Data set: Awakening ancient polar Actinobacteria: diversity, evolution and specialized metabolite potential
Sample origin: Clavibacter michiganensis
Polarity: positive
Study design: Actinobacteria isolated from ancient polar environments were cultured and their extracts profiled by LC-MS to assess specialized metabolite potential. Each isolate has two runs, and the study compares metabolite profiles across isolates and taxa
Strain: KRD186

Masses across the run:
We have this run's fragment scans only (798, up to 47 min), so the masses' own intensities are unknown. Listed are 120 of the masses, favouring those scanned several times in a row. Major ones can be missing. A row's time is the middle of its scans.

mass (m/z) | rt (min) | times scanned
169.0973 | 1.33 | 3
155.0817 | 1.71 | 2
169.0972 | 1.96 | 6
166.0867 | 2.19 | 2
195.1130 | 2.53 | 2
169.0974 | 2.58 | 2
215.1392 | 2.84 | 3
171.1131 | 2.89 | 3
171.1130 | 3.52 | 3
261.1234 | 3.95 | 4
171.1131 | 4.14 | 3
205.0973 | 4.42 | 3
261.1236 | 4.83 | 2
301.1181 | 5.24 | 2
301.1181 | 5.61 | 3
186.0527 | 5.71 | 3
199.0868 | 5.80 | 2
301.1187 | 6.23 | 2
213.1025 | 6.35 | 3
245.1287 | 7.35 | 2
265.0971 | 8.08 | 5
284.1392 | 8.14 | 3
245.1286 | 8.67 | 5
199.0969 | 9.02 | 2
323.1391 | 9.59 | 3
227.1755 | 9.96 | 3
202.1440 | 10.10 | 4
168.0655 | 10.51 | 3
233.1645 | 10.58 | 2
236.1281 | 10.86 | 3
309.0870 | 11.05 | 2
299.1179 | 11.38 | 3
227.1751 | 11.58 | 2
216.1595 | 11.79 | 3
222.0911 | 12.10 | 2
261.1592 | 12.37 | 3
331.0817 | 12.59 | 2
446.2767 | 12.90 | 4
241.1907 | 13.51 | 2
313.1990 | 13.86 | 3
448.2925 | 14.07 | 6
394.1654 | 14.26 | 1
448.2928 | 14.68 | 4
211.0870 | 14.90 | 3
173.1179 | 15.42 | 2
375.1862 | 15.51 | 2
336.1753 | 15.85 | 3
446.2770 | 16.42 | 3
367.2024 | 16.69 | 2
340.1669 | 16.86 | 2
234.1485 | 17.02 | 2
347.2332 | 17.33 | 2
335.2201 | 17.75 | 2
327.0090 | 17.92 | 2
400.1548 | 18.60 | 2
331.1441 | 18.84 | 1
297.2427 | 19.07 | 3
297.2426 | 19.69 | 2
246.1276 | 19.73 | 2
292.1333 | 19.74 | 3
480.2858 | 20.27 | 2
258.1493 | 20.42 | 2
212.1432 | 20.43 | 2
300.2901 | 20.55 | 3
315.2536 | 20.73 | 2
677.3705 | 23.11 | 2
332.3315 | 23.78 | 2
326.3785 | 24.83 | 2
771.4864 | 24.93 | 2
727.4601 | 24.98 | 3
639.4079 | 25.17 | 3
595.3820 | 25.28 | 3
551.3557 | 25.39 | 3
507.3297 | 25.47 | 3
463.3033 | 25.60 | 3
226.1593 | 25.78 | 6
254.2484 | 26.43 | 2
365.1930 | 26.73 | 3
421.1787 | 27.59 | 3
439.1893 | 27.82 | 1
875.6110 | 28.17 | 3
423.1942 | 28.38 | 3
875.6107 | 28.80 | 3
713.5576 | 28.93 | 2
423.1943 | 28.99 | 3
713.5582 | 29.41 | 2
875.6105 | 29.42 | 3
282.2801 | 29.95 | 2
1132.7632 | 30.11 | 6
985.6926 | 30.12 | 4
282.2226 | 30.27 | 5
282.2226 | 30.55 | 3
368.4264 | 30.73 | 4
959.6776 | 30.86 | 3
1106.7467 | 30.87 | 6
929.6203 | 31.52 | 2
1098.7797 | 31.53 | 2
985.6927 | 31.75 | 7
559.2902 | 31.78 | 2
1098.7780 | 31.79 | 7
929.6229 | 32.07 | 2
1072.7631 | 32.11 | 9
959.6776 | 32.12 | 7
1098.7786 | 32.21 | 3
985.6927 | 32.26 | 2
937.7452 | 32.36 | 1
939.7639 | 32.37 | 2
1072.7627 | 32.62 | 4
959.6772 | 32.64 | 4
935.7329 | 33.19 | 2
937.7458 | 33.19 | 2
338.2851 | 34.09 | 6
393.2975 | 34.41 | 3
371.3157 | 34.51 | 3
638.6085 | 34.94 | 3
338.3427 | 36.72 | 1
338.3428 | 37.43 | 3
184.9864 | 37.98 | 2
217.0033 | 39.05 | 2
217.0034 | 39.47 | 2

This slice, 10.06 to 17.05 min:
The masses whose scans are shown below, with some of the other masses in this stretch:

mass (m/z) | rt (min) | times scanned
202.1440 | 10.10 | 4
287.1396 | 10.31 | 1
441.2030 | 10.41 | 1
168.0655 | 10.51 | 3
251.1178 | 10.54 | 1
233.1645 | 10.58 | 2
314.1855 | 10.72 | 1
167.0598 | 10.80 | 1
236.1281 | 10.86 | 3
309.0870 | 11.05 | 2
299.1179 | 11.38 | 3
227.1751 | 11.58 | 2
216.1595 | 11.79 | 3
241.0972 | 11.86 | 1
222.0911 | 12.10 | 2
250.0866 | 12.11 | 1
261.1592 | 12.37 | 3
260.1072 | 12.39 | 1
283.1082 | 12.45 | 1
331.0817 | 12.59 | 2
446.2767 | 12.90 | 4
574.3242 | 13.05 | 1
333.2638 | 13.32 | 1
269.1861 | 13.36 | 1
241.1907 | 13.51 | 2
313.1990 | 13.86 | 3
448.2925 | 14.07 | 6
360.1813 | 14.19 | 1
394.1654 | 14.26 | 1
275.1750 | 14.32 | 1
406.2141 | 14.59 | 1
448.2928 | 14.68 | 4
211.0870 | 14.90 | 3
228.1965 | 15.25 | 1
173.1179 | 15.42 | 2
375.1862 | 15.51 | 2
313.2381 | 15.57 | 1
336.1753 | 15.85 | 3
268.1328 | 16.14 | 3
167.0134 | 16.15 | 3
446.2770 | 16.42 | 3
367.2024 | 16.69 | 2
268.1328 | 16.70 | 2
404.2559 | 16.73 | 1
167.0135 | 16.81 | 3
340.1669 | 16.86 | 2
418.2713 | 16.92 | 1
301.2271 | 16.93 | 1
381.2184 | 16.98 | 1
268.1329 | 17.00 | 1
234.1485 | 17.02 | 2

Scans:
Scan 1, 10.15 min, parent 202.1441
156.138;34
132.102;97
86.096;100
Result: Likely formula C10H19NO3 ([M+H]+, ion C10H20NO3+). (p = 0.98). Class: Carboxylic acids and derivatives.
Annotated peaks: m/z 156.138 C9H18NO+ (loss of CH2O2) | m/z 132.102 C6H14NO2+ (loss of C4H6O) | m/z 86.096 C5H12N+

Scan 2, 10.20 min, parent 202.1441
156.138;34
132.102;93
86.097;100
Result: Likely formula C10H19NO3 ([M+H]+, ion C10H20NO3+). (p = 0.98). Class: Carboxylic acids and derivatives.
Annotated peaks: m/z 156.138 C9H18NO+ (loss of CH2O2) | m/z 132.102 C6H14NO2+ (loss of C4H6O) | m/z 86.097 C5H12N+

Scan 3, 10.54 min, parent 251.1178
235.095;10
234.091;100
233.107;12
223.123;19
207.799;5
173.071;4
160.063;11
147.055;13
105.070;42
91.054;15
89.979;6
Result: Best formula C16H14N2O as [M+H]+; not identified further.
Annotated peaks: m/z 234.091 C16H12NO+ (loss of NH3) | m/z 233.107 C16H13N2+ (loss of H2O) | m/z 223.123 C15H15N2+ (loss of CO) | m/z 173.071 C10H9N2O+ (loss of C6H6) | m/z 160.063 C9H8N2O+• | m/z 147.055 C8H7N2O+ | m/z 105.070 C8H9+ | m/z 91.054 C7H7+

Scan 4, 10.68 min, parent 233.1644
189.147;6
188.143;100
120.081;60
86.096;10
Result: Ion formula C14H21N2O+; adduct and structure open. (p = 0.99). Class: Carboxylic acids and derivatives.
Annotated peaks: m/z 188.143 C13H18N+ (loss of CH3NO) | m/z 120.081 C8H10N+ | m/z 86.096 C5H12N+

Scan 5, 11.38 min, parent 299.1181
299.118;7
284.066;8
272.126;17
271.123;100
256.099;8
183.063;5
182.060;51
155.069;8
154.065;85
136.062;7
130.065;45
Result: Ion formula C20H15N2O+; adduct and structure open. (p = 0.93).
Annotated peaks: m/z 299.118 precursor | m/z 271.123 C19H15N2+ (loss of CO) | m/z 182.060 C12H8NO+ | m/z 154.065 C11H8N+ | m/z 130.065 C9H8N+

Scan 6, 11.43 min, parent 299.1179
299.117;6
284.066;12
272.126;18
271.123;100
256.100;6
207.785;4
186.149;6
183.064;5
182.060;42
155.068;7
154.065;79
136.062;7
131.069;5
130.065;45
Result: Ion formula C20H15N2O+; adduct and structure open. (p = 0.93).
Annotated peaks: m/z 299.117 precursor | m/z 271.123 C19H15N2+ (loss of CO) | m/z 182.060 C12H8NO+ | m/z 154.065 C11H8N+ | m/z 130.065 C9H8N+

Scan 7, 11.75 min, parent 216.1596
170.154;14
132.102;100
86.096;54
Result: Likely formula C11H21NO3 ([M+H]+, ion C11H22NO3+). (p = 0.98). Class: Carboxylic acids and derivatives.
Chance of each structure for C11H21NO3 [M+H]+: 4-methyl-2-(3-methylbutanoylamino)pentanoic acid, CC(C)CC(=O)NC(CC(C)C)C(=O)O (in silico): 0.05 | 4-methyl-2-(2-methylbutanoylamino)pentanoic acid, CCC(C)C(=O)NC(CC(C)C)C(=O)O: 0.05 | none of these: 0.90
Annotated peaks: m/z 170.154 C10H20NO+ (loss of CH2O2) | m/z 132.102 C6H14NO2+ (loss of C5H8O) | m/z 86.096 C5H12N+

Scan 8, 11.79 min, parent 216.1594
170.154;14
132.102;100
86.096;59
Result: Likely formula C11H21NO3 ([M+H]+, ion C11H22NO3+). (p = 0.98). Class: Carboxylic acids and derivatives.
Chance of each structure for C11H21NO3 [M+H]+: 4-methyl-2-(3-methylbutanoylamino)pentanoic acid, CC(C)CC(=O)NC(CC(C)C)C(=O)O (in silico): 0.05 | 4-methyl-2-(2-methylbutanoylamino)pentanoic acid, CCC(C)C(=O)NC(CC(C)C)C(=O)O: 0.05 | none of these: 0.90
Annotated peaks: m/z 170.154 C10H20NO+ (loss of CH2O2) | m/z 132.102 C6H14NO2+ (loss of C5H8O) | m/z 86.096 C5H12N+

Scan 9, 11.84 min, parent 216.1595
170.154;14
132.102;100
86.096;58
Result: Likely formula C11H21NO3 ([M+H]+, ion C11H22NO3+). (p = 0.98). Class: Carboxylic acids and derivatives.
Chance of each structure for C11H21NO3 [M+H]+: 4-methyl-2-(3-methylbutanoylamino)pentanoic acid, CC(C)CC(=O)NC(CC(C)C)C(=O)O (in silico): 0.05 | 4-methyl-2-(2-methylbutanoylamino)pentanoic acid, CCC(C)C(=O)NC(CC(C)C)C(=O)O: 0.05 | none of these: 0.90
Annotated peaks: m/z 170.154 C10H20NO+ (loss of CH2O2) | m/z 132.102 C6H14NO2+ (loss of C5H8O) | m/z 86.096 C5H12N+

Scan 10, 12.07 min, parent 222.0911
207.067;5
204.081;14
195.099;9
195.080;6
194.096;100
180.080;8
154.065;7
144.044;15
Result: Likely formula C15H11NO ([M+H]+, ion C15H12NO+). (p = 0.72).
Annotated peaks: m/z 204.081 C15H10N+ (loss of H2O) | m/z 195.080 C14H11O+ (loss of HCN) | m/z 194.096 C14H12N+ (loss of CO) | m/z 180.080 C13H10N+ (loss of C2H2O) | m/z 154.065 C11H8N+ (loss of C4H4O) | m/z 144.044 C9H6NO+ (loss of C6H6)

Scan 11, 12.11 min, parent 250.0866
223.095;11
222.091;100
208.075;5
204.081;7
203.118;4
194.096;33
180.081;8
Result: Likely formula C16H11NO2 ([M+H]+, ion C16H12NO2+). (p = 0.74).
Annotated peaks: m/z 222.091 C15H12NO+ (loss of CO) | m/z 208.075 C14H10NO+ (loss of C2H2O) | m/z 204.081 C15H10N+ (loss of CH2O2) | m/z 194.096 C14H12N+ (loss of C2O2) | m/z 180.081 C13H10N+ (loss of C3H2O2)

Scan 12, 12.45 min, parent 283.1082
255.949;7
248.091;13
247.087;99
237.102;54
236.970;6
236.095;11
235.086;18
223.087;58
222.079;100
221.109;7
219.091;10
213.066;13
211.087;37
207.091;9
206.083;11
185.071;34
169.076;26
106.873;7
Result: Likely formula C16H14N2O3 ([M+H]+, ion C16H15N2O3+). (p = 0.82).
Chance of each structure: O=C(CO)CCC(=O)c1nccc2c1[nH]c1ccccc12 as [M+H]+ (in silico): 0.13 | 3,4,5-trihydroxy-1-(9H-pyrido[3,4-b]indol-1-yl)pentan-1-one, O=C(CC(O)C(O)CO)c1nccc2c1[nH]c1ccccc12 as [M+H-H2O]+: 0.07 | OCC(O)C1C=C(O)c2nccc3c4ccccc4n1c23 as [M+H]+ (in silico): 0.03 | none of these: 0.77
Annotated peaks: m/z 247.087 C16H11N2O+ (loss of 2 H2O) | m/z 237.102 C15H13N2O+ (loss of CH2O2) | m/z 236.095 C15H12N2O+• | m/z 235.086 C15H11N2O+ (loss of CH4O2) | m/z 223.087 C14H11N2O+ (loss of C2H4O2) | m/z 222.079 C14H10N2O+• | m/z 213.066 C12H9N2O2+ (loss of C4H6O) | m/z 211.087 C13H11N2O+ (loss of C3H4O2) | m/z 206.083 C14H10N2+• | m/z 185.071 C11H9N2O+ (loss of C5H6O2) | m/z 169.076 C11H9N2+

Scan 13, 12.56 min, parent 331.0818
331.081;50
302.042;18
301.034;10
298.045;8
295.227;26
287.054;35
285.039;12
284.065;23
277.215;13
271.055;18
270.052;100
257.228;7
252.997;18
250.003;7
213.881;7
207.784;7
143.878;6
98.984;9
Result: Tentative composition C17H15O7+. (p = 0.73).
Annotated peaks: m/z 331.081 precursor | m/z 302.042 C15H10O7+• | m/z 301.034 C15H9O7+ (loss of C2H6) | m/z 285.039 C15H9O6+ (loss of C2H6O) | m/z 270.052 C15H10O5+•

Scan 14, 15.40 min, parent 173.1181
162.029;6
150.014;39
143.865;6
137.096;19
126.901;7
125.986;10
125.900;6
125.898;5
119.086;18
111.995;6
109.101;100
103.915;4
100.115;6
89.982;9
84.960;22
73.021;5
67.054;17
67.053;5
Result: Likely formula C9H16O3 ([M+H]+, ion C9H17O3+). (p = 0.88).
Annotated peaks: m/z 137.096 C9H13O+ (loss of 2 H2O) | m/z 119.086 C9H11+ (loss of 3 H2O) | m/z 109.101 C8H13+ (loss of CH2O2 + H2O) | m/z 67.054 C5H7+

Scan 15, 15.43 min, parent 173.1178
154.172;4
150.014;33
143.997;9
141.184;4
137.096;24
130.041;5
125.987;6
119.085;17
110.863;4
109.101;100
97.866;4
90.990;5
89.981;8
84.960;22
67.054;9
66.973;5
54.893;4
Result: Likely formula C9H16O3 ([M+H]+, ion C9H17O3+). (p = 0.89).
Annotated peaks: m/z 137.096 C9H13O+ (loss of 2 H2O) | m/z 119.085 C9H11+ (loss of 3 H2O) | m/z 109.101 C8H13+ (loss of CH2O2 + H2O) | m/z 67.054 C5H7+

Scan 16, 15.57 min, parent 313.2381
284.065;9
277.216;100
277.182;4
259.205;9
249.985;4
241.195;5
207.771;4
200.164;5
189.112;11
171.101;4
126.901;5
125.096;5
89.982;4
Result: Likely formula C18H32O4 ([M+H]+, ion C18H33O4+). (p = 0.96). Class: Fatty Acyls.
Annotated peaks: m/z 277.216 C18H29O2+ (loss of 2 H2O) | m/z 241.195 C18H25+ | m/z 189.112 C9H17O4+ | m/z 171.101 C9H15O3+ | m/z 125.096 C8H13O+

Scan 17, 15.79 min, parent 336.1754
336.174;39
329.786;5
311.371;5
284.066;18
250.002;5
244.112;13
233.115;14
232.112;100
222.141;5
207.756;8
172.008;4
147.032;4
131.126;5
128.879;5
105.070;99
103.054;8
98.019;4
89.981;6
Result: By mass alone: 105.070 C8H9+, 103.054 C8H7+. Formula candidates: C25H22N+, score 0.45; C17H26N3O2S+, score 0.22.

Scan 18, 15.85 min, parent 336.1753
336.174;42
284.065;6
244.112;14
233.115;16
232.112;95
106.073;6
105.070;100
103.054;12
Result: Tentative composition C25H22N+. (p = 0.90).
Chance of each structure for C25H22N [M]+: 2,4-diphenyl-1-(2-phenylethyl)pyridin-1-ium, c1ccc(CC[n+]2ccc(-c3ccccc3)cc2-c2ccccc2)cc1: 0.08 | 3,5-diphenyl-1-(2-phenylethyl)pyridin-1-ium, c1ccc(CC[n+]2cc(-c3ccccc3)cc(-c3ccccc3)c2)cc1: 0.06 | none of these: 0.86
Annotated peaks: m/z 336.174 precursor | m/z 244.112 C18H14N+ (loss of C7H8) | m/z 232.112 C17H14N+ | m/z 105.070 C8H9+ | m/z 103.054 C8H7+

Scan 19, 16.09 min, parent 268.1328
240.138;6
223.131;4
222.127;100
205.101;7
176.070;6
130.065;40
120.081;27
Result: Likely formula C17H17NO2 ([M+H]+, ion C17H18NO2+). (p = 0.76).
Chance of each structure for C17H17NO2 [M+H]+: 2-(1,3-dihydroisoindol-2-yl)-3-phenylpropanoic acid, O=C(O)C(Cc1ccccc1)N1Cc2ccccc2C1: 0.17 | 1-benzyl-1,2,3,4-tetrahydroisoquinoline-3-carboxylic acid, O=C(O)C1Cc2ccccc2C(Cc2ccccc2)N1: 0.06 | O=C(O)C(Cc1ccccc1)NC=Cc1ccccc1 (in silico): 0.03 | none of these: 0.74
Annotated peaks: m/z 240.138 C16H18NO+ (loss of CO) | m/z 222.127 C16H16N+ (loss of CH2O2) | m/z 205.101 C16H13+ (loss of CH5NO2) | m/z 176.070 C10H10NO2+ (loss of C7H8) | m/z 130.065 C9H8N+ | m/z 120.081 C8H10N+

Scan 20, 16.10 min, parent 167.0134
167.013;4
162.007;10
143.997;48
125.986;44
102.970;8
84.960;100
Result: Reads as inorganic or metal-containing ion. (p = 0.80)

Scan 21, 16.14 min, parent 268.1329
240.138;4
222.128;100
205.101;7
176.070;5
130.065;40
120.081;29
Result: Likely formula C17H17NO2 ([M+H]+, ion C17H18NO2+). (p = 0.75).
Chance of each structure for C17H17NO2 [M+H]+: 2-(1,3-dihydroisoindol-2-yl)-3-phenylpropanoic acid, O=C(O)C(Cc1ccccc1)N1Cc2ccccc2C1: 0.17 | 1-benzyl-1,2,3,4-tetrahydroisoquinoline-3-carboxylic acid, O=C(O)C1Cc2ccccc2C(Cc2ccccc2)N1: 0.06 | O=C(O)C(Cc1ccccc1)NC=Cc1ccccc1 (in silico): 0.03 | none of these: 0.74
Annotated peaks: m/z 240.138 C16H18NO+ (loss of CO) | m/z 222.128 C16H16N+ (loss of CH2O2) | m/z 205.101 C16H13+ (loss of CH5NO2) | m/z 176.070 C10H10NO2+ (loss of C7H8) | m/z 130.065 C9H8N+ | m/z 120.081 C8H10N+

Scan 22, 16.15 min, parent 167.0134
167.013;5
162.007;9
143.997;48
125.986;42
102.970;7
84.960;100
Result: Reads as inorganic or metal-containing ion. (p = 0.80)

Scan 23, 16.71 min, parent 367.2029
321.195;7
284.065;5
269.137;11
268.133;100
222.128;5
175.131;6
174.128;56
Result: Likely formula C22H26N2O3 ([M+H]+, ion C22H27N2O3+). (p = 0.98). Class: Carboxylic acids and derivatives.
Chance of each structure for C22H26N2O3 [M+H]+: O=C(O)C(Cc1ccccc1)NC(Cc1ccccc1)C(=O)N1CCCC1 (in silico): 0.11 | CC(C)C(N)C(=O)N1Cc2ccccc2CC1C(=O)OCc1ccccc1: 0.05 | none of these: 0.84
Annotated peaks: m/z 268.133 C17H18NO2+ (loss of C5H9NO) | m/z 222.128 C16H16N+ | m/z 174.128 C12H16N+

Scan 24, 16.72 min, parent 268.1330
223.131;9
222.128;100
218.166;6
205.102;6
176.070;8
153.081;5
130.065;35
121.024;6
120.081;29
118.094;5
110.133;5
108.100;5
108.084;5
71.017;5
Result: Tentative composition C17H18NO2+. A better scan would help confirm this. (p = 0.64).
Annotated peaks: m/z 222.128 C16H16N+ (loss of CH2O2) | m/z 205.102 C16H13+ (loss of CH5NO2) | m/z 130.065 C9H8N+ | m/z 120.081 C8H10N+

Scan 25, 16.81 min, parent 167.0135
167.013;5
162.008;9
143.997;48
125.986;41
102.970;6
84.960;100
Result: Reads as inorganic or metal-containing ion. (p = 0.80)

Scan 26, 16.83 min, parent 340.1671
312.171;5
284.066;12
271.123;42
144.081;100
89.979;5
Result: Likely formula C19H21N3O3 ([M+H]+, ion C19H22N3O3+). (p = 0.72).
Annotated peaks: m/z 312.171 C18H22N3O2+ (loss of CO) | m/z 144.081 C10H10N+

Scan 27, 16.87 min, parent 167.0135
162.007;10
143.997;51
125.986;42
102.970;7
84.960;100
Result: Reads as inorganic or metal-containing ion. (p = 0.80)

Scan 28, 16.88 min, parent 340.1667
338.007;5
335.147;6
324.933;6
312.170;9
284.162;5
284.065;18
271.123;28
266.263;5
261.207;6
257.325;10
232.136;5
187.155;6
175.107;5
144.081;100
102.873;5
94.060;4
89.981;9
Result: Tentative composition C19H22N3O3+. (p = 0.81).
Annotated peaks: m/z 312.170 C18H22N3O2+ (loss of CO) | m/z 144.081 C10H10N+

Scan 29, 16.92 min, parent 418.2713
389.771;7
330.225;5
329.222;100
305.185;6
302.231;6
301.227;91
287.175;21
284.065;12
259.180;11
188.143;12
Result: Tentative composition C23H36N3O4+. (p = 0.60).
Annotated peaks: m/z 301.227 C19H29N2O+ | m/z 287.175 C17H23N2O2+ | m/z 259.180 C16H23N2O+ | m/z 188.143 C13H18N+

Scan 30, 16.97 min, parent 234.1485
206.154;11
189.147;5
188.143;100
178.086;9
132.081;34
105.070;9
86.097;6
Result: Ion formula C14H20NO2+; adduct and structure open. (p = 0.99).
Annotated peaks: m/z 206.154 C13H20NO+ (loss of CO) | m/z 188.143 C13H18N+ (loss of CH2O2) | m/z 178.086 C10H12NO2+ (loss of C4H8) | m/z 132.081 C9H10N+ | m/z 105.070 C8H9+ | m/z 86.097 C5H12N+

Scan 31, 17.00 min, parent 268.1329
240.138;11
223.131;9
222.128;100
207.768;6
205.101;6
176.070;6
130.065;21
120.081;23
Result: Tentative composition C17H18NO2+. Possibly formed in the source. (p = 0.90).
Annotated peaks: m/z 240.138 C16H18NO+ (loss of CO) | m/z 222.128 C16H16N+ (loss of CH2O2) | m/z 205.101 C16H13+ (loss of CH5NO2) | m/z 176.070 C10H10NO2+ (loss of C7H8) | m/z 130.065 C9H8N+ | m/z 120.081 C8H10N+

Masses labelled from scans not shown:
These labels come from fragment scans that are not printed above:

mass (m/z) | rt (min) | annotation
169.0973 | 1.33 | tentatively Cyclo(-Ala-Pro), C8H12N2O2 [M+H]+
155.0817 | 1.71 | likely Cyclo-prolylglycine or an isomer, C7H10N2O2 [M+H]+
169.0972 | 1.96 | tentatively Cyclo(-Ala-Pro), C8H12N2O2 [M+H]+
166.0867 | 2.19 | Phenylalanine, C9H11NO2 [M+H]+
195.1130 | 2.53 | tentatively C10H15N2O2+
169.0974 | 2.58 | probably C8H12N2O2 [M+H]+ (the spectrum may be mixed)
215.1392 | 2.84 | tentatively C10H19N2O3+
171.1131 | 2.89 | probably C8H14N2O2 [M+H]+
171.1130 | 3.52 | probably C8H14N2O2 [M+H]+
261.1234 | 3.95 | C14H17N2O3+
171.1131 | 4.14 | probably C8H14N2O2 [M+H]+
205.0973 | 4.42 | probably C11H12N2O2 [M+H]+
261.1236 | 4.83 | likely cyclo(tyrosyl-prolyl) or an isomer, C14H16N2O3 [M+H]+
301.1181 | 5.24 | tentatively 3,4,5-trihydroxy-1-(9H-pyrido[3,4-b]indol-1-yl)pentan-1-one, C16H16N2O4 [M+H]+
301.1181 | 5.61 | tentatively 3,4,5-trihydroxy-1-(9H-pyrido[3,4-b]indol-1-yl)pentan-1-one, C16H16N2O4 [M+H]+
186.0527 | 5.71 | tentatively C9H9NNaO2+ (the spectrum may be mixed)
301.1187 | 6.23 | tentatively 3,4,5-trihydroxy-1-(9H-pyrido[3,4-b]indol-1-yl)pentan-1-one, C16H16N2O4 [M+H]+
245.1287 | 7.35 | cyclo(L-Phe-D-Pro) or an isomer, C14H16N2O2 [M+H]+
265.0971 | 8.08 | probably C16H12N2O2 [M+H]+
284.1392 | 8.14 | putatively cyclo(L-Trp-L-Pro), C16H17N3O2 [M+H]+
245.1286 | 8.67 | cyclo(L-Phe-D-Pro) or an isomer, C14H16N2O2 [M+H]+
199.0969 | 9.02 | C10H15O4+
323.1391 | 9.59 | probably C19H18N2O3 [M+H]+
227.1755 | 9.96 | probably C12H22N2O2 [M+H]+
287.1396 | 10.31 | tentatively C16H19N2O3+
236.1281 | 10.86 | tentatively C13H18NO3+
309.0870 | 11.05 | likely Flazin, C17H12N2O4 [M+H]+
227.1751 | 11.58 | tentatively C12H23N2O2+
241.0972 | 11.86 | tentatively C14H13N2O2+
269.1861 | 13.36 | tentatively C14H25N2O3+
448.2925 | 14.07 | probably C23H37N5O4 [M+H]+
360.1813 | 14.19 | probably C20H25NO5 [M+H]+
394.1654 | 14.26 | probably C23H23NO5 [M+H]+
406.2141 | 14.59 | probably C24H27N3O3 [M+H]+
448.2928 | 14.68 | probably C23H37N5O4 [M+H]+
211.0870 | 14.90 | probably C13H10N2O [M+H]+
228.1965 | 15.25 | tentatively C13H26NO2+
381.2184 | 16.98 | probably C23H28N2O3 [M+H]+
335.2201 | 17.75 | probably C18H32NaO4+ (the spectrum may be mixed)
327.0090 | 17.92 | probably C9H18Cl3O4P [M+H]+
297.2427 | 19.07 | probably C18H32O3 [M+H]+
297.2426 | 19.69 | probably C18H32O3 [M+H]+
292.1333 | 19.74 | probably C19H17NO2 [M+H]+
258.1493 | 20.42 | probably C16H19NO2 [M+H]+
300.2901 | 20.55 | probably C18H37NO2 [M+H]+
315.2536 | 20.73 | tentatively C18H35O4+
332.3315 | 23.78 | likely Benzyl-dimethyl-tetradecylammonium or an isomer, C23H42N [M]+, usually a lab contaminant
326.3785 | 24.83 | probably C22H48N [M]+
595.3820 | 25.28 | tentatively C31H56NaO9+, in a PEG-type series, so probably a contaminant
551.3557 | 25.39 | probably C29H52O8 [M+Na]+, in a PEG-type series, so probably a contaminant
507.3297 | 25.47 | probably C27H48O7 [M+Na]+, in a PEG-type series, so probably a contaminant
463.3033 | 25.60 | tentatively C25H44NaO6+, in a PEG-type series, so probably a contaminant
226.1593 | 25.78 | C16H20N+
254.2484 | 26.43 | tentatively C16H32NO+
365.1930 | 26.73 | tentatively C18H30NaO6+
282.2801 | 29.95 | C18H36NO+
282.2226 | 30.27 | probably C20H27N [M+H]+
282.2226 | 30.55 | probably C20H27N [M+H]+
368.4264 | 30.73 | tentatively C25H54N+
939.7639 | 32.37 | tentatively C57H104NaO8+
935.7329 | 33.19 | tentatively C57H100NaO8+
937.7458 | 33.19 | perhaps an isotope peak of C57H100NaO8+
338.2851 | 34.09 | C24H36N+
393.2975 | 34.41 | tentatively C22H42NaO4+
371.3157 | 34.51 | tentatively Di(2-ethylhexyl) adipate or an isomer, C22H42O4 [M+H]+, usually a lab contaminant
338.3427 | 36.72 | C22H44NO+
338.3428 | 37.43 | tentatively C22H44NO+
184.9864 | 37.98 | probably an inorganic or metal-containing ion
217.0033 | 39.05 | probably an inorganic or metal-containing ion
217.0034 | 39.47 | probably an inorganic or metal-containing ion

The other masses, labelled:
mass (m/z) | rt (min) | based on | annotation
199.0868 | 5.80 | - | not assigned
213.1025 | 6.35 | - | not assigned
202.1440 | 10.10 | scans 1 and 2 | probably C10H19NO3 [M+H]+
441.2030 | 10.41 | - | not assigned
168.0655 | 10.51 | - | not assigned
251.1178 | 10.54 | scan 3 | probably C16H14N2O [M+H]+
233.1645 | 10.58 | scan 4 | C14H21N2O+
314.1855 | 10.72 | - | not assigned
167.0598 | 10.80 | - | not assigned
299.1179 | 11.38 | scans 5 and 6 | C20H15N2O+
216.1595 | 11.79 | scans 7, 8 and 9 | probably C11H21NO3 [M+H]+
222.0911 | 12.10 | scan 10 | probably C15H11NO [M+H]+
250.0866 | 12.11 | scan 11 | probably C16H11NO2 [M+H]+
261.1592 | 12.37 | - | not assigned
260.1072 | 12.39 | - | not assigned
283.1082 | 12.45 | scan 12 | probably C16H14N2O3 [M+H]+
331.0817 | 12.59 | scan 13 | tentatively C17H15O7+
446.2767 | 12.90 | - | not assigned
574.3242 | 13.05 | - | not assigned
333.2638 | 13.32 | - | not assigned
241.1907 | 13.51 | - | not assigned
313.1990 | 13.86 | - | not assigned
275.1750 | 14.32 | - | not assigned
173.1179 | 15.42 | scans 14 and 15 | probably C9H16O3 [M+H]+
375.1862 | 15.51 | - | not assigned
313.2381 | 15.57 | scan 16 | probably C18H32O4 [M+H]+
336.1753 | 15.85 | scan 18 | tentatively C25H22N+
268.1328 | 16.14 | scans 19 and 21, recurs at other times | probably C17H17NO2 [M+H]+ (perhaps background, or a peak's tail)
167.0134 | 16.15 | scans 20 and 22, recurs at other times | probably an inorganic or metal-containing ion (perhaps background, or a peak's tail)
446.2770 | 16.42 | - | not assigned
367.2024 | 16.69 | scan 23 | probably C22H26N2O3 [M+H]+
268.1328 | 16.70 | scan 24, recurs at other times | tentatively C17H18NO2+ (perhaps background, or a peak's tail)
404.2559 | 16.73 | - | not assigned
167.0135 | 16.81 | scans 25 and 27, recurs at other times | probably an inorganic or metal-containing ion (perhaps background, or a peak's tail)
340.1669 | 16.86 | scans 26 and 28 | probably C19H21N3O3 [M+H]+
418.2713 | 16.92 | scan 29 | tentatively C23H36N3O4+
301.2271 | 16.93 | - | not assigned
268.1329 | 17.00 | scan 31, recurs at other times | tentatively C17H18NO2+ (perhaps background, or a peak's tail)
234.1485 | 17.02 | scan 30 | C14H20NO2+
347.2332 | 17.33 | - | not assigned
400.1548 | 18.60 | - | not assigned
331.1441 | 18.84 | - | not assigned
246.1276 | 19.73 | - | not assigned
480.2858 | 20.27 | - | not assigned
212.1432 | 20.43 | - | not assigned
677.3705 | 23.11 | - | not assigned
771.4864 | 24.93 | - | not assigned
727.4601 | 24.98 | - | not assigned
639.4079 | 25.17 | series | likely an ethoxylated polymer, one of a series with steps of C2H4O
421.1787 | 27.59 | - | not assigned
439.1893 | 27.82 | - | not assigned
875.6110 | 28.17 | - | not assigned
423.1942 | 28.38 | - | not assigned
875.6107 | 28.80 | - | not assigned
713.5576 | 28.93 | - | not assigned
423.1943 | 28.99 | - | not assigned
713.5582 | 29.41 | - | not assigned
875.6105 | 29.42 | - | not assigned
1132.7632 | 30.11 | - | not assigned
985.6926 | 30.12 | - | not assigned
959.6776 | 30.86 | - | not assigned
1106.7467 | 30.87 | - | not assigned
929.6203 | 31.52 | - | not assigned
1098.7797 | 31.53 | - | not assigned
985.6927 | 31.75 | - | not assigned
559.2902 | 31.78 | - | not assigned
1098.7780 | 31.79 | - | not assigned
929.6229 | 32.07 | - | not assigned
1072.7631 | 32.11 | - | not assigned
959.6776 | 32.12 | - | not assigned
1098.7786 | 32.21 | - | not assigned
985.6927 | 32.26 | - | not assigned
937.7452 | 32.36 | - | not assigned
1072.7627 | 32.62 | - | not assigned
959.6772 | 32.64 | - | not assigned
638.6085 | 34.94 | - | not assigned